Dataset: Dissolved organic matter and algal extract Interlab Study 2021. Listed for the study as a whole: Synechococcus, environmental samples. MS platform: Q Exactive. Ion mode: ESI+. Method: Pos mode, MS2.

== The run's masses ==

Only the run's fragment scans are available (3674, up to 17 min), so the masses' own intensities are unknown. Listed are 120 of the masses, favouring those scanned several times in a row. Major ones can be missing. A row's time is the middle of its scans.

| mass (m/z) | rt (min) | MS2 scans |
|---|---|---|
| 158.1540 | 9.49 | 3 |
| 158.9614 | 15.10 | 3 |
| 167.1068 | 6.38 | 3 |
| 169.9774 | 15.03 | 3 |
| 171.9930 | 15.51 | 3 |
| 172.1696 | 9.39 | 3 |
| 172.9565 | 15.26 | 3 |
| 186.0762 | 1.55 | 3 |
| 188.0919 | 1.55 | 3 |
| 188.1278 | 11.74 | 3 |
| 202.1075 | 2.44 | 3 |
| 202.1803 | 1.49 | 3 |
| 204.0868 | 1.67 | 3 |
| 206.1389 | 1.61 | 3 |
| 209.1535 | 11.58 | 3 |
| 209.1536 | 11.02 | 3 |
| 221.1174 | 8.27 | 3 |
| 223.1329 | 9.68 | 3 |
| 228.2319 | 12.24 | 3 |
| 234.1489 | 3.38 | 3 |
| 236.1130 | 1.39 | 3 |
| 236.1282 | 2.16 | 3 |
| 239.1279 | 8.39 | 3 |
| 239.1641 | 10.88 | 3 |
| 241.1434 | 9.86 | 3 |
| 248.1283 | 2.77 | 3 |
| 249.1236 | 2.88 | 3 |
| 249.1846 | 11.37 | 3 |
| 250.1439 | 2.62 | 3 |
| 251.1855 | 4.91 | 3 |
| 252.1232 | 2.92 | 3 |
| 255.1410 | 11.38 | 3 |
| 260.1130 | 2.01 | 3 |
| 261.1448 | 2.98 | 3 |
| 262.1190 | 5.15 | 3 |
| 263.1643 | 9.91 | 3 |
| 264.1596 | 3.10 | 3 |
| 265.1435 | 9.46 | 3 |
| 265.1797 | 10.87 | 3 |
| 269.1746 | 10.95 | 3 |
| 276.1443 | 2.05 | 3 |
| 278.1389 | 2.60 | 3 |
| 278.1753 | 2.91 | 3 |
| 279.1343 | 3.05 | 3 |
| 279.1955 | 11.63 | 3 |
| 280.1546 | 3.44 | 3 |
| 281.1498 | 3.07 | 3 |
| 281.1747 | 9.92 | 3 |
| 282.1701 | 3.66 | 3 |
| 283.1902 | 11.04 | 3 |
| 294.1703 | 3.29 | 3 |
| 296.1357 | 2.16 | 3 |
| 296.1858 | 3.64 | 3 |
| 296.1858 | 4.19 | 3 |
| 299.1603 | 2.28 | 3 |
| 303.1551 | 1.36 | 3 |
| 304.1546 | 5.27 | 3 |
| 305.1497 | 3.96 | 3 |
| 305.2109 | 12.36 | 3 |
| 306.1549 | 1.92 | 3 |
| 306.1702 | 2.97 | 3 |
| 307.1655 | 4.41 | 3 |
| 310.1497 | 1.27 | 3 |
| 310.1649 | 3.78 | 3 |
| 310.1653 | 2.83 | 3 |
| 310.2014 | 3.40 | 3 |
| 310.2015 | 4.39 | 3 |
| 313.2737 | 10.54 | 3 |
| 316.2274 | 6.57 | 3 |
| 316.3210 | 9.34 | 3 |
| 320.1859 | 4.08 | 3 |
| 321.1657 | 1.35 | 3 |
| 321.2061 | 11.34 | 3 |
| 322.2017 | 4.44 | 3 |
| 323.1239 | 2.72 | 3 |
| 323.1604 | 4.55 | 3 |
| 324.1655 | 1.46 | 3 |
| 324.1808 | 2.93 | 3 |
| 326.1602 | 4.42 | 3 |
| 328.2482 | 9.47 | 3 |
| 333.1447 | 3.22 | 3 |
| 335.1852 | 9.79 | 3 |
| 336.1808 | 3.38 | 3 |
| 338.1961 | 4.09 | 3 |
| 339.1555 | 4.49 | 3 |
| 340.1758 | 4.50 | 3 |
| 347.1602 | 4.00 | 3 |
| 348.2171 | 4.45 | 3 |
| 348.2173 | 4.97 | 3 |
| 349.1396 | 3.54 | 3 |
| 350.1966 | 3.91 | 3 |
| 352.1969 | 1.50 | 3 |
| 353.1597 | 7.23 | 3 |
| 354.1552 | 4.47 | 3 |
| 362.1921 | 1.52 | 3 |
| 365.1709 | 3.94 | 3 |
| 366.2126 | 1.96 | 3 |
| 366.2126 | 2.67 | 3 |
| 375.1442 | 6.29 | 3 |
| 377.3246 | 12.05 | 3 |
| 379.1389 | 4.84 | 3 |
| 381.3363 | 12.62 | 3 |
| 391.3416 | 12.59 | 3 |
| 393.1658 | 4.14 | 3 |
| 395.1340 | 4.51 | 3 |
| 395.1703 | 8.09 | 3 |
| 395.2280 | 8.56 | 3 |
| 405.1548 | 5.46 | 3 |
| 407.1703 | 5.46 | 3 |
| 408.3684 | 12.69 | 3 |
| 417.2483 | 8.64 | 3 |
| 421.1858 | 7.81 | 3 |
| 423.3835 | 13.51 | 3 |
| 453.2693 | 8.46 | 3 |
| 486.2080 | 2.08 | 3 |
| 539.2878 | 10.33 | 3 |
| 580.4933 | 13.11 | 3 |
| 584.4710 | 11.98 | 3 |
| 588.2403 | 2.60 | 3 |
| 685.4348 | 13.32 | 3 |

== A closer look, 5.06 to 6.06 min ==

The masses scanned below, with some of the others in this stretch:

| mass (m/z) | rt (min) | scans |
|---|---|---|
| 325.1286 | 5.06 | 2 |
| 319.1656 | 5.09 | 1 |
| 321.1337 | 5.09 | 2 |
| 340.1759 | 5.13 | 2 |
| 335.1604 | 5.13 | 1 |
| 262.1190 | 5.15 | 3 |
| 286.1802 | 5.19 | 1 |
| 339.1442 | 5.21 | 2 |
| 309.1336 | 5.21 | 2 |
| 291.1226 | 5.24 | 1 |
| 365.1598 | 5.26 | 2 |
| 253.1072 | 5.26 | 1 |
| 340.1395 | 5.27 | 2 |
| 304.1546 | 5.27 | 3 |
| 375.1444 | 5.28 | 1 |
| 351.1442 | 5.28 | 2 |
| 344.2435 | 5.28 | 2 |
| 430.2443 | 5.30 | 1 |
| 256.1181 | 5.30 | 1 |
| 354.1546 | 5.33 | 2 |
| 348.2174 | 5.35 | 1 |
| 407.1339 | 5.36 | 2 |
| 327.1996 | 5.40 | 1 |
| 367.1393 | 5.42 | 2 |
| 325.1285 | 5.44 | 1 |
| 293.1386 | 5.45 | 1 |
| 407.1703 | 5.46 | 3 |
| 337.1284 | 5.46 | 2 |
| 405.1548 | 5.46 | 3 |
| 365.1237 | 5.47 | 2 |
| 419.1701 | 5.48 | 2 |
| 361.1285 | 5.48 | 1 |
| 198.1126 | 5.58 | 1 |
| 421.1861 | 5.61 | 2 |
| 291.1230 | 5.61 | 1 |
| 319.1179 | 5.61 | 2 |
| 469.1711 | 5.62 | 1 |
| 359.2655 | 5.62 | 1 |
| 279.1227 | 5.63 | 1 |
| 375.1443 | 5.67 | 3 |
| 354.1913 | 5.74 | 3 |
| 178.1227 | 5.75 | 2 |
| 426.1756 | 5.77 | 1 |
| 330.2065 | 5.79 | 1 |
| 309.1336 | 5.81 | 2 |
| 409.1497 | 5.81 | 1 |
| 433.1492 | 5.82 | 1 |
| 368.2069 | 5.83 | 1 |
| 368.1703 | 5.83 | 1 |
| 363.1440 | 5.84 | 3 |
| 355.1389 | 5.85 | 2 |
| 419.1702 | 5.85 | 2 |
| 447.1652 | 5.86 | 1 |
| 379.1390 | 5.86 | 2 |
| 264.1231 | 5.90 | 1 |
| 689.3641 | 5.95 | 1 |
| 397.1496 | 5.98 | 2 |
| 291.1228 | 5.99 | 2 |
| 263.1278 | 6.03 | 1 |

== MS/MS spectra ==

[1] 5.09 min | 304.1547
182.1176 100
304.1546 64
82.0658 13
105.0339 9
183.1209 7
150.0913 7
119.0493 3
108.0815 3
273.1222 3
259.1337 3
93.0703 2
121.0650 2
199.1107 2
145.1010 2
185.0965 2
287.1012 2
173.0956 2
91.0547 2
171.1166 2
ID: C17H22NO4+; most likely C17H21NO4 as [M+H]+. No structure assigned. Likely class: Benzene and substituted derivatives.
Peak formulas, by exact mass:
304.1546: precursor
182.1176: C10H16NO2+
150.0913: C9H12NO+
105.0339: C7H5O+
82.0658: C5H8N+

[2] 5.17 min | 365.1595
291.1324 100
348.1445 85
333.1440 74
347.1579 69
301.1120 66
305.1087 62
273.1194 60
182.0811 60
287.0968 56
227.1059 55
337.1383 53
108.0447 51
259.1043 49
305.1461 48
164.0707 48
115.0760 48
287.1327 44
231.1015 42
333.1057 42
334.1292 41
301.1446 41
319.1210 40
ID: C19H25O7+; most likely C19H24O7 as [M+H]+. No structure assigned.

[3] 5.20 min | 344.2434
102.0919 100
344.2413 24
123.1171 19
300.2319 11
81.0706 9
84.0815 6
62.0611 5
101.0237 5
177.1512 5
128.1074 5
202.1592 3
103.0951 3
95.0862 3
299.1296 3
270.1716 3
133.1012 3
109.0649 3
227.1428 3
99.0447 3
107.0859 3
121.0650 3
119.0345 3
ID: C18H34NO5+; most likely C18H33NO5 as [M+H]+. No structure assigned.
Peak formulas, by exact mass:
344.2413: precursor
128.1074: C7H14NO+
123.1171: C9H15+
102.0919: C5H12NO+
101.0237: C4H5O3+
84.0815: C5H10N+
81.0706: C6H9+
62.0611: C2H8NO+

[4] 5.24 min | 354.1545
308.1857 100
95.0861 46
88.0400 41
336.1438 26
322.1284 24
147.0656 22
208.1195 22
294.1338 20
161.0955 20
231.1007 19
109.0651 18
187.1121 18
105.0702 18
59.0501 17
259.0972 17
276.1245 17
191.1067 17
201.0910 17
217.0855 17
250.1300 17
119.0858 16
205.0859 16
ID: Best ion formula, uncertain: C17H24NO7+.
Peak formulas, by exact mass:
322.1284: C16H20NO6+ (CH4O lost)
294.1338: C15H20NO5+ (C2H4O2 lost)
276.1245: C15H18NO4+ (C2H6O3 lost)
259.0972: C15H15O4+
250.1300: C10H20NO6+
208.1195: C8H18NO5+
205.0859: C12H13O3+
201.0910: C13H13O2+
191.1067: C12H15O2+
187.1121: C13H15O+
147.0656: C6H11O4+
119.0858: C9H11+
109.0651: C7H9O+
105.0702: C8H9+
95.0861: C7H11+
88.0400: C3H6NO2+
59.0501: C3H7O+

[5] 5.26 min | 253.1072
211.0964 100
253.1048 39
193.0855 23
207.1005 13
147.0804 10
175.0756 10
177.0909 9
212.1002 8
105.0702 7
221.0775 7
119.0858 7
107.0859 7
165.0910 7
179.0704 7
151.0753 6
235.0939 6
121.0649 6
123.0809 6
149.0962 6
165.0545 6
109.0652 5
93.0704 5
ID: Composition C13H17O5+; not identified further.
Peak formulas, by exact mass:
253.1048: precursor
211.0964: C11H15O4+ (C2H2O lost)
193.0855: C11H13O3+ (C2H4O2 lost)
179.0704: C10H11O3+ (C3H6O2 lost)
177.0909: C11H13O2+ (C2H4O3 lost)
175.0756: C11H11O2+ (C2H6O3 lost)
165.0910: C10H13O2+ (C3H4O3 lost)
165.0545: C9H9O3+ (C4H8O2 lost)
151.0753: C9H11O2+
149.0962: C10H13O+
147.0804: C10H11O+
121.0649: C8H9O+
119.0858: C9H11+
109.0652: C7H9O+
107.0859: C8H11+
105.0702: C8H9+
93.0704: C7H9+

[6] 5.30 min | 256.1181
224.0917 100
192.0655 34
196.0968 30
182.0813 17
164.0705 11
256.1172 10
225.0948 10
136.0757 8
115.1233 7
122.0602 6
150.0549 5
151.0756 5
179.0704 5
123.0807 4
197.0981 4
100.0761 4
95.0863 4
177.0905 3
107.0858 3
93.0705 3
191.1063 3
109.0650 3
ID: C12H18NO5+; most likely C12H17NO5 as [M+H]+. No structure assigned.
Peak formulas, by exact mass:
256.1172: precursor
224.0917: C11H14NO4+ (CH4O lost)
196.0968: C10H14NO3+ (C2H4O2 lost)
192.0655: C10H10NO3+
182.0813: C9H12NO3+ (C3H6O2 lost)
179.0704: C10H11O3+ (C2H7NO2 lost)
164.0705: C9H10NO2+ (C3H8O3 lost)
151.0756: C9H11O2+
150.0549: C8H8NO2+
136.0757: C8H10NO+
122.0602: C7H8NO+
Possible structures for C12H17NO5 [M+H]+ (probability):
0.08 COC(=O)CCC1(C)C=C(CC(=O)OC)NC1=O
0.06 COC(=O)C=C1CNC(=O)C1(C)CCC(=O)OC
0.04 COC(=O)CCC1C(=O)NC2(C)OC(=O)CC12C
0.82 not listed

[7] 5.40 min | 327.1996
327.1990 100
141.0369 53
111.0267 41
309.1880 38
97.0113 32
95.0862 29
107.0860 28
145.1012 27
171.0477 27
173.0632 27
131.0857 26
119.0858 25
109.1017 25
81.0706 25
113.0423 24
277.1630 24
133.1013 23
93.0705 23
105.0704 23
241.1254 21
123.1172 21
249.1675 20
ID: Composition C18H31O3S+; not identified further.
Peak formulas, by exact mass:
327.1990: precursor
277.1630: C17H25OS+
249.1675: C16H25S+ (C2H6O3 lost)
241.1254: C13H21O2S+ (C5H10O lost)
173.0632: C8H13O2S+
171.0477: C8H11O2S+
145.1012: C11H13+
141.0369: C7H9OS+
131.0857: C10H11+
123.1172: C9H15+
119.0858: C9H11+
113.0423: C6H9S+
111.0267: C6H7S+
109.1017: C8H13+
107.0860: C8H11+
105.0704: C8H9+
97.0113: C5H5S+
95.0862: C7H11+
93.0705: C7H9+
81.0706: C6H9+

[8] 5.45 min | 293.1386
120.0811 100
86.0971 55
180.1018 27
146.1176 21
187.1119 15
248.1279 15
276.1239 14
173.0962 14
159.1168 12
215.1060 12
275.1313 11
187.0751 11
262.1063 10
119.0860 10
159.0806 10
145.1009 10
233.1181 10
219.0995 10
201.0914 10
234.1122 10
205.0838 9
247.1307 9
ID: Small ions: 159.1168 C12H15+, 146.1176 C7H16NO2+, 120.0811 C8H10N+, 119.0860 C9H11+, 86.0971 C5H12N+. Possible markers: 120.0811 (phenylalanine immonium), 86.0971 (leucine or isoleucine immonium).

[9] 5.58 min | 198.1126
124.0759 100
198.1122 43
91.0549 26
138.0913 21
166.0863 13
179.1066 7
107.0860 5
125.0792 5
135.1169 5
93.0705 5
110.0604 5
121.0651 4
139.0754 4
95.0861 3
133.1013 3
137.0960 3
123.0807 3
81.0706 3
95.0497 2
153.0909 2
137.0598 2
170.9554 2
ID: Composition C10H16NO3+; not identified further.
Peak formulas, by exact mass:
198.1122: precursor
166.0863: C9H12NO2+ (CH4O lost)
138.0913: C8H12NO+ (C2H4O2 lost)
124.0759: C7H10NO+ (C3H6O2 lost)
110.0604: C6H8NO+ (C4H8O2 lost)
107.0860: C8H11+ (C2H5NO3 lost)
93.0705: C7H9+
91.0549: C7H7+

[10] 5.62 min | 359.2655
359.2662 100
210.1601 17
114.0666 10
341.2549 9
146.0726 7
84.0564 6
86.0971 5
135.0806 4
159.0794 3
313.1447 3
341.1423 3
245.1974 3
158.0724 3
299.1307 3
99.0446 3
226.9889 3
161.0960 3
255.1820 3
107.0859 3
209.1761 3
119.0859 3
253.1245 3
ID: Best ion formula, uncertain: C17H35N4O4+.
Peak formulas, by exact mass:
359.2662: precursor
341.2549: C17H33N4O3+ (H2O lost)
255.1820: C12H23N4O2+
245.1974: C11H25N4O2+
210.1601: C11H20N3O+
209.1761: C11H21N4+
161.0960: C11H13O+
159.0794: C9H9N3+•
158.0724: C9H8N3+
146.0726: C8H8N3+
135.0806: C9H11O+
119.0859: C9H11+
114.0666: C4H8N3O+
107.0859: C8H11+
99.0446: C5H7O2+
86.0971: C5H12N+
84.0564: C3H6N3+

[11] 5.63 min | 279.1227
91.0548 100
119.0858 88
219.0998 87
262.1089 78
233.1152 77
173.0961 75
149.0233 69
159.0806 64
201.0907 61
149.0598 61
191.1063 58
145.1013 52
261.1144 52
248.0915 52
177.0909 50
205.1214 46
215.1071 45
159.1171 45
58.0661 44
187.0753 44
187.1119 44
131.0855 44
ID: C15H19O5+; most likely C15H18O5 as [M+H]+. No structure assigned.
Peak formulas, by exact mass:
215.1071: C14H15O2+ (CH2O2 + H2O lost)
201.0907: C13H13O2+ (C2H6O3 lost)
191.1063: C12H15O2+ (C3H4O3 lost)
187.1119: C13H15O+ (C2H4O4 lost)
187.0753: C12H11O2+ (C3H8O3 lost)
177.0909: C11H13O2+
173.0961: C12H13O+
159.1171: C12H15+
159.0806: C11H11O+
149.0598: C9H9O2+
149.0233: C8H5O3+
145.1013: C11H13+
131.0855: C10H11+
119.0858: C9H11+
91.0548: C7H7+

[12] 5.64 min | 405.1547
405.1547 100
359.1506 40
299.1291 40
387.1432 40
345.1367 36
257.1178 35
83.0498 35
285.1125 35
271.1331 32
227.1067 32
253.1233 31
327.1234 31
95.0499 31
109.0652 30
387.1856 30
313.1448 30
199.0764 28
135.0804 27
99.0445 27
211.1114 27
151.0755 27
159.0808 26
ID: Composition C21H25O8+; not identified further.
Peak formulas, by exact mass:
405.1547: precursor
359.1506: C20H23O6+ (CH2O2 lost)
327.1234: C19H19O5+ (C2H6O3 lost)
313.1448: C19H21O4+ (C2H4O4 lost)
299.1291: C18H19O4+
285.1125: C17H17O4+
271.1331: C17H19O3+
257.1178: C16H17O3+
253.1233: C17H17O2+
227.1067: C15H15O2+
211.1114: C15H15O+
199.0764: C13H11O2+
159.0808: C11H11O+
151.0755: C9H11O2+
135.0804: C9H11O+
109.0652: C7H9O+
99.0445: C5H7O2+
95.0499: C6H7O+
83.0498: C5H7O+

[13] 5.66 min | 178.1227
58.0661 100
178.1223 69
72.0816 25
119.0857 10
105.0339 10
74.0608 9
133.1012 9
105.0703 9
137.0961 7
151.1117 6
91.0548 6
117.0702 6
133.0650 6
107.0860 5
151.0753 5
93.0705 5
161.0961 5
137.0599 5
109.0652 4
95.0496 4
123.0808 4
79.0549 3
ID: Composition C11H16NO+; not identified further.
Peak formulas, by exact mass:
178.1223: precursor
161.0961: C11H13O+ (NH3 lost)
151.1117: C10H15O+ (HCN lost)
137.0961: C9H13O+ (C2H3N lost)
133.0650: C9H9O+ (C2H7N lost)
119.0857: C9H11+ (C2H5NO lost)
117.0702: C9H9+ (C2H7NO lost)
109.0652: C7H9O+ (C4H7N lost)
107.0860: C8H11+ (C3H5NO lost)
105.0703: C8H9+ (C3H7NO lost)
105.0339: C7H5O+ (C4H11N lost)
93.0705: C7H9+ (C4H7NO lost)
91.0548: C7H7+ (C4H9NO lost)
74.0608: C3H8NO+
72.0816: C4H10N+
58.0661: C3H8N+

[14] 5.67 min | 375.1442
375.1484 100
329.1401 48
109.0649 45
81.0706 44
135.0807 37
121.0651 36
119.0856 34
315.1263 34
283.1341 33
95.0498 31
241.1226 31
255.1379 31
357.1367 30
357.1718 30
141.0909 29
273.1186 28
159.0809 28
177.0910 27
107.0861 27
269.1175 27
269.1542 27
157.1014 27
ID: Composition C20H23O7+; not identified further.
Peak formulas, by exact mass:
375.1484: precursor
329.1401: C19H21O5+ (CH2O2 lost)
283.1341: C18H19O3+ (C2H4O4 lost)
269.1542: C18H21O2+
269.1175: C17H17O3+
255.1379: C17H19O2+
241.1226: C16H17O2+
177.0910: C11H13O2+
159.0809: C11H11O+
157.1014: C12H13+
141.0909: C8H13O2+
135.0807: C9H11O+
121.0651: C8H9O+
119.0856: C9H11+
109.0649: C7H9O+
107.0861: C8H11+
95.0498: C6H7O+
81.0706: C6H9+

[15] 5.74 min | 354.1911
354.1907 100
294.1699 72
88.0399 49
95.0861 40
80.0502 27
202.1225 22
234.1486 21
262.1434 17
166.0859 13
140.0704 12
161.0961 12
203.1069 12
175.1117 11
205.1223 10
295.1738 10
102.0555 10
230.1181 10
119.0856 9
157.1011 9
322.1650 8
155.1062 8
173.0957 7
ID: C18H28NO6+; most likely C18H27NO6 as [M+H]+. No structure assigned.
Peak formulas, by exact mass:
354.1907: precursor
322.1650: C17H24NO5+ (CH4O lost)
294.1699: C16H24NO4+ (C2H4O2 lost)
234.1486: C14H20NO2+
205.1223: C13H17O2+
203.1069: C13H15O2+
202.1225: C13H16NO+
175.1117: C12H15O+
173.0957: C12H13O+
166.0859: C9H12NO2+
161.0961: C11H13O+
157.1011: C12H13+
155.1062: C9H15O2+
140.0704: C7H10NO2+
119.0856: C9H11+
102.0555: C4H8NO2+
95.0861: C7H11+
88.0399: C3H6NO2+
80.0502: C5H6N+
Possible structures for C18H27NO6 [M+H]+ (probability):
0.14 COC(=O)CC1C(C(C)=CC=CC(C)C(=O)OC)CNC1C(=O)OC (in silico)
0.86 not listed

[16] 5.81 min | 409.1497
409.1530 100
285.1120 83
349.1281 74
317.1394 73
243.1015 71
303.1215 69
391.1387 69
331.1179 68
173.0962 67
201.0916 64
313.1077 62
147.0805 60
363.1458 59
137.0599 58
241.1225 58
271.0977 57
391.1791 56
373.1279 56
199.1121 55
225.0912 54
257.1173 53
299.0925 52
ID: C20H25O9+; most likely C20H24O9 as [M+H]+. No structure assigned.
Peak formulas, by exact mass:
409.1530: precursor
391.1387: C20H23O8+ (H2O lost)
363.1458: C19H23O7+ (CH2O2 lost)
349.1281: C18H21O7+ (C2H4O2 lost)
331.1179: C18H19O6+ (C2H6O3 lost)
317.1394: C18H21O5+ (C2H4O4 lost)
313.1077: C18H17O5+
299.0925: C17H15O5+
285.1120: C17H17O4+
271.0977: C16H15O4+
257.1173: C16H17O3+
243.1015: C15H15O3+
241.1225: C16H17O2+
225.0912: C15H13O2+
201.0916: C13H13O2+
199.1121: C14H15O+
173.0962: C12H13O+
147.0805: C10H11O+
137.0599: C8H9O2+

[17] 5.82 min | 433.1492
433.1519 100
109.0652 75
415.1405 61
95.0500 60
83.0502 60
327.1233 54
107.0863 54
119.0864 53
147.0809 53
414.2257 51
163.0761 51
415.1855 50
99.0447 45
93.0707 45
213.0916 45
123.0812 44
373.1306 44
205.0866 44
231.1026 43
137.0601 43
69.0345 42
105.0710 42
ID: Composition C22H25O9+; not identified further.
Peak formulas, by exact mass:
433.1519: precursor
415.1405: C22H23O8+ (H2O lost)
373.1306: C20H21O7+ (C2H4O2 lost)
327.1233: C19H19O5+
231.1026: C14H15O3+
213.0916: C14H13O2+
205.0866: C12H13O3+
163.0761: C10H11O2+
147.0809: C10H11O+
137.0601: C8H9O2+
119.0864: C9H11+
109.0652: C7H9O+
107.0863: C8H11+
105.0710: C8H9+
99.0447: C5H7O2+
95.0500: C6H7O+
93.0707: C7H9+
83.0502: C5H7O+
69.0345: C4H5O+

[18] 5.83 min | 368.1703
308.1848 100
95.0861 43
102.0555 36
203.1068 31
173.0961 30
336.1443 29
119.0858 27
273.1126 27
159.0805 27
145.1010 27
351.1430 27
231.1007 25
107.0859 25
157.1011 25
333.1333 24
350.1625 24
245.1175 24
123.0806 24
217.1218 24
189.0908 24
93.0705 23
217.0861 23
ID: Composition C18H26NO7+; not identified further.
Peak formulas, by exact mass:
336.1443: C17H22NO6+ (CH4O lost)
333.1333: C18H21O6+ (H2O + NH3 lost)
273.1126: C16H17O4+
245.1175: C15H17O3+
217.0861: C13H13O3+
203.1068: C13H15O2+
189.0908: C12H13O2+
173.0961: C12H13O+
159.0805: C11H11O+
157.1011: C12H13+
145.1010: C11H13+
119.0858: C9H11+
107.0859: C8H11+
95.0861: C7H11+
93.0705: C7H9+

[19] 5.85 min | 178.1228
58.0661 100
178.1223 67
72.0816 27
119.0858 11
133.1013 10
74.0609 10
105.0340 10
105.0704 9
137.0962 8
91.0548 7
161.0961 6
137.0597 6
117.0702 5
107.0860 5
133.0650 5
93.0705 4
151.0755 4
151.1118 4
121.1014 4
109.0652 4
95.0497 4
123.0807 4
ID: Composition C11H16NO+; not identified further.
Peak formulas, by exact mass:
178.1223: precursor
161.0961: C11H13O+ (NH3 lost)
151.1118: C10H15O+ (HCN lost)
137.0962: C9H13O+ (C2H3N lost)
133.0650: C9H9O+ (C2H7N lost)
119.0858: C9H11+ (C2H5NO lost)
117.0702: C9H9+ (C2H7NO lost)
107.0860: C8H11+ (C3H5NO lost)
105.0704: C8H9+ (C3H7NO lost)
105.0340: C7H5O+ (C4H11N lost)
93.0705: C7H9+ (C4H7NO lost)
91.0548: C7H7+ (C4H9NO lost)
74.0609: C3H8NO+
72.0816: C4H10N+
58.0661: C3H8N+

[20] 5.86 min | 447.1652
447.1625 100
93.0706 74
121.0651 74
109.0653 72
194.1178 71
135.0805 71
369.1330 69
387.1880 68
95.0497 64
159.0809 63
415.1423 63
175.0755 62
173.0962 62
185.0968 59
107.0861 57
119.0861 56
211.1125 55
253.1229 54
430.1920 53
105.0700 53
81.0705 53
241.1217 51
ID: C23H27O9+; most likely C23H26O9 as [M+H]+. No structure assigned.
Peak formulas, by exact mass:
447.1625: precursor
369.1330: C21H21O6+ (C2H6O3 lost)
253.1229: C17H17O2+
211.1125: C15H15O+
185.0968: C13H13O+
175.0755: C11H11O2+
173.0962: C12H13O+
159.0809: C11H11O+
135.0805: C9H11O+
121.0651: C8H9O+
119.0861: C9H11+
109.0653: C7H9O+
107.0861: C8H11+
105.0700: C8H9+
95.0497: C6H7O+
93.0706: C7H9+
81.0705: C6H9+

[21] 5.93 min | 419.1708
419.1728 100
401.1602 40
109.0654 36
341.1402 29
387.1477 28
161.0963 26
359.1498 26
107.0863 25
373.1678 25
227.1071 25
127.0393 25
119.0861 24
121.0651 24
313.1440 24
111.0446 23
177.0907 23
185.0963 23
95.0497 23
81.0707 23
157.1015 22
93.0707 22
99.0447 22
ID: Composition C22H27O8+; not identified further.
Peak formulas, by exact mass:
419.1728: precursor
401.1602: C22H25O7+ (H2O lost)
359.1498: C20H23O6+ (C2H4O2 lost)
341.1402: C20H21O5+ (C2H6O3 lost)
313.1440: C19H21O4+
227.1071: C15H15O2+
185.0963: C13H13O+
177.0907: C11H13O2+
161.0963: C11H13O+
157.1015: C12H13+
127.0393: C6H7O3+
121.0651: C8H9O+
119.0861: C9H11+
111.0446: C6H7O2+
109.0654: C7H9O+
107.0863: C8H11+
99.0447: C5H7O2+
95.0497: C6H7O+
93.0707: C7H9+
81.0707: C6H9+

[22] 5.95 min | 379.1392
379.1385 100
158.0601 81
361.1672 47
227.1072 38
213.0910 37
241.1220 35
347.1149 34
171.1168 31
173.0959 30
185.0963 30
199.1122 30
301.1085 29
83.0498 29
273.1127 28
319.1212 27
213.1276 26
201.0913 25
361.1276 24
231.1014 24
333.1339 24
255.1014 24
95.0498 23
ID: Composition C19H23O8+; not identified further.
Peak formulas, by exact mass:
379.1385: precursor
347.1149: C18H19O7+ (CH4O lost)
333.1339: C18H21O6+ (CH2O2 lost)
301.1085: C17H17O5+ (C2H6O3 lost)
273.1127: C16H17O4+
255.1014: C16H15O3+
231.1014: C14H15O3+
227.1072: C15H15O2+
213.1276: C15H17O+
213.0910: C14H13O2+
201.0913: C13H13O2+
199.1122: C14H15O+
185.0963: C13H13O+
173.0959: C12H13O+
171.1168: C13H15+
95.0498: C6H7O+
83.0498: C5H7O+

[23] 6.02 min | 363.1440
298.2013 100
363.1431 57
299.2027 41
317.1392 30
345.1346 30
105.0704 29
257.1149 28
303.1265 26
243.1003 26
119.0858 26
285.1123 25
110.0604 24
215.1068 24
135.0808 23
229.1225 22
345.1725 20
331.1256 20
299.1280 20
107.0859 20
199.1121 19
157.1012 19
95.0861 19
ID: C19H23O7+; most likely C19H22O7 as [M+H]+. No structure assigned.
Peak formulas, by exact mass:
363.1431: precursor
345.1346: C19H21O6+ (H2O lost)
317.1392: C18H21O5+ (CH2O2 lost)
299.1280: C18H19O4+ (CH2O2 + H2O lost)
285.1123: C17H17O4+ (C2H6O3 lost)
229.1225: C15H17O2+
215.1068: C14H15O2+
199.1121: C14H15O+
157.1012: C12H13+
135.0808: C9H11O+
119.0858: C9H11+
107.0859: C8H11+
105.0704: C8H9+
95.0861: C7H11+
Possible structures for C19H22O7 [M+H]+ (probability):
0.14 Nagilactone C, CC(C)c1oc(=O)cc2c1C(O)C1OC(=O)C3(C)C(O)C4OC4C2(C)C13
0.86 not listed

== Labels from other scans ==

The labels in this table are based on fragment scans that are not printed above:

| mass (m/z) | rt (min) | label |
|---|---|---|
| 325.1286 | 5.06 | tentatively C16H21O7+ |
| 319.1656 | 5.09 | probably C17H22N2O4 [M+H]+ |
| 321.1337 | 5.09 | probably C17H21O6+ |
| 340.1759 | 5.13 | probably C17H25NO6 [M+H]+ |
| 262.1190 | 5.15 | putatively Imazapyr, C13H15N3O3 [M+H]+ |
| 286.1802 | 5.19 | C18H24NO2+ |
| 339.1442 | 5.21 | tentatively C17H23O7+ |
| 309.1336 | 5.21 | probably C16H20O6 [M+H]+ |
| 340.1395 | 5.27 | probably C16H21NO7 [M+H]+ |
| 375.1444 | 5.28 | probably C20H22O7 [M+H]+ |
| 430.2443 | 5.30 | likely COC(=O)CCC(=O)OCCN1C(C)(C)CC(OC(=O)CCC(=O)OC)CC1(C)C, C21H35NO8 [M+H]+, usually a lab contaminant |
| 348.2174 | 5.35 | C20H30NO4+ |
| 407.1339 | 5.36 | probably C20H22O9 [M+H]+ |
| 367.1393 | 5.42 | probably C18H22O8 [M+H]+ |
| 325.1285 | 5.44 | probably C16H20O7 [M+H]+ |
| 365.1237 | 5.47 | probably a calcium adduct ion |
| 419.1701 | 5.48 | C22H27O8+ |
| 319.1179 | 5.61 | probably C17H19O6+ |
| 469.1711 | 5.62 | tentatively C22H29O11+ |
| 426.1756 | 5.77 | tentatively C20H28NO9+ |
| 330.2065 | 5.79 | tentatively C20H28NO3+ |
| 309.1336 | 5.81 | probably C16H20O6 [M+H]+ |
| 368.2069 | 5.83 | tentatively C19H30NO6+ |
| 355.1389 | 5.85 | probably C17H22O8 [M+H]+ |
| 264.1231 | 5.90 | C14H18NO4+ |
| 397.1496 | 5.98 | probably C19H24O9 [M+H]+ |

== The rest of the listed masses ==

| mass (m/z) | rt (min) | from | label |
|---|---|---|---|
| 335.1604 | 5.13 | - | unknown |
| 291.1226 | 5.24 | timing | probably [M+H-H2O]+ of the molecule that gives 309.1336 (C16H20O6) |
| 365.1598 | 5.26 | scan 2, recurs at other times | probably C19H24O7 [M+H]+ (perhaps background, or a peak's tail) |
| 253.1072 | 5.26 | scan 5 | C13H17O5+ |
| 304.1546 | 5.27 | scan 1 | probably C17H21NO4 [M+H]+ |
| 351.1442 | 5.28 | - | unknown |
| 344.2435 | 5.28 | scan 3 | probably C18H33NO5 [M+H]+ |
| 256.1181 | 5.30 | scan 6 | probably C12H17NO5 [M+H]+ |
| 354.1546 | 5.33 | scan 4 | tentatively C17H24NO7+ |
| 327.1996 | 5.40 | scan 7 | C18H31O3S+ |
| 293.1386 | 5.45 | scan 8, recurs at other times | unknown (perhaps background, or a peak's tail) |
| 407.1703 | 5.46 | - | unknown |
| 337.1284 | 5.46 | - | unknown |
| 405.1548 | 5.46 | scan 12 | C21H25O8+ |
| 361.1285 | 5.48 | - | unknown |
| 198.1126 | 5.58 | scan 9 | C10H16NO3+ |
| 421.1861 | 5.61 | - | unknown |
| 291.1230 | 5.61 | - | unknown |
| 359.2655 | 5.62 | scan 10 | tentatively C17H35N4O4+ |
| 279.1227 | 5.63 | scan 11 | probably C15H18O5 [M+H]+ |
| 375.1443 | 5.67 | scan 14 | C20H23O7+ |
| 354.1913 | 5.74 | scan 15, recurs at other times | probably C18H27NO6 [M+H]+ (perhaps background, or a peak's tail) |
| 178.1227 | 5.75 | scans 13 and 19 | C11H16NO+ |
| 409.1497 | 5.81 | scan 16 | probably C20H24O9 [M+H]+ |
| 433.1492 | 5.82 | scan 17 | C22H25O9+ |
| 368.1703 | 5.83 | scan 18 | C18H26NO7+ |
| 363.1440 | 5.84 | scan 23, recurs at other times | probably C19H22O7 [M+H]+ (perhaps background, or a peak's tail) |
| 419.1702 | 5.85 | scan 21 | C22H27O8+ |
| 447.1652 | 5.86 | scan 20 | probably C23H26O9 [M+H]+ |
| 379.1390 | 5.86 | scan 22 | C19H23O8+ |
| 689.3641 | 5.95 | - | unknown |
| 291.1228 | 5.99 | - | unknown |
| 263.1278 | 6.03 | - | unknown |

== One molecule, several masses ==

- At 5.21 min, 2 masses probably come from one molecule, C16H20O6: 309.1336 [M+H]+ and 291.1226 [M+H-H2O]+.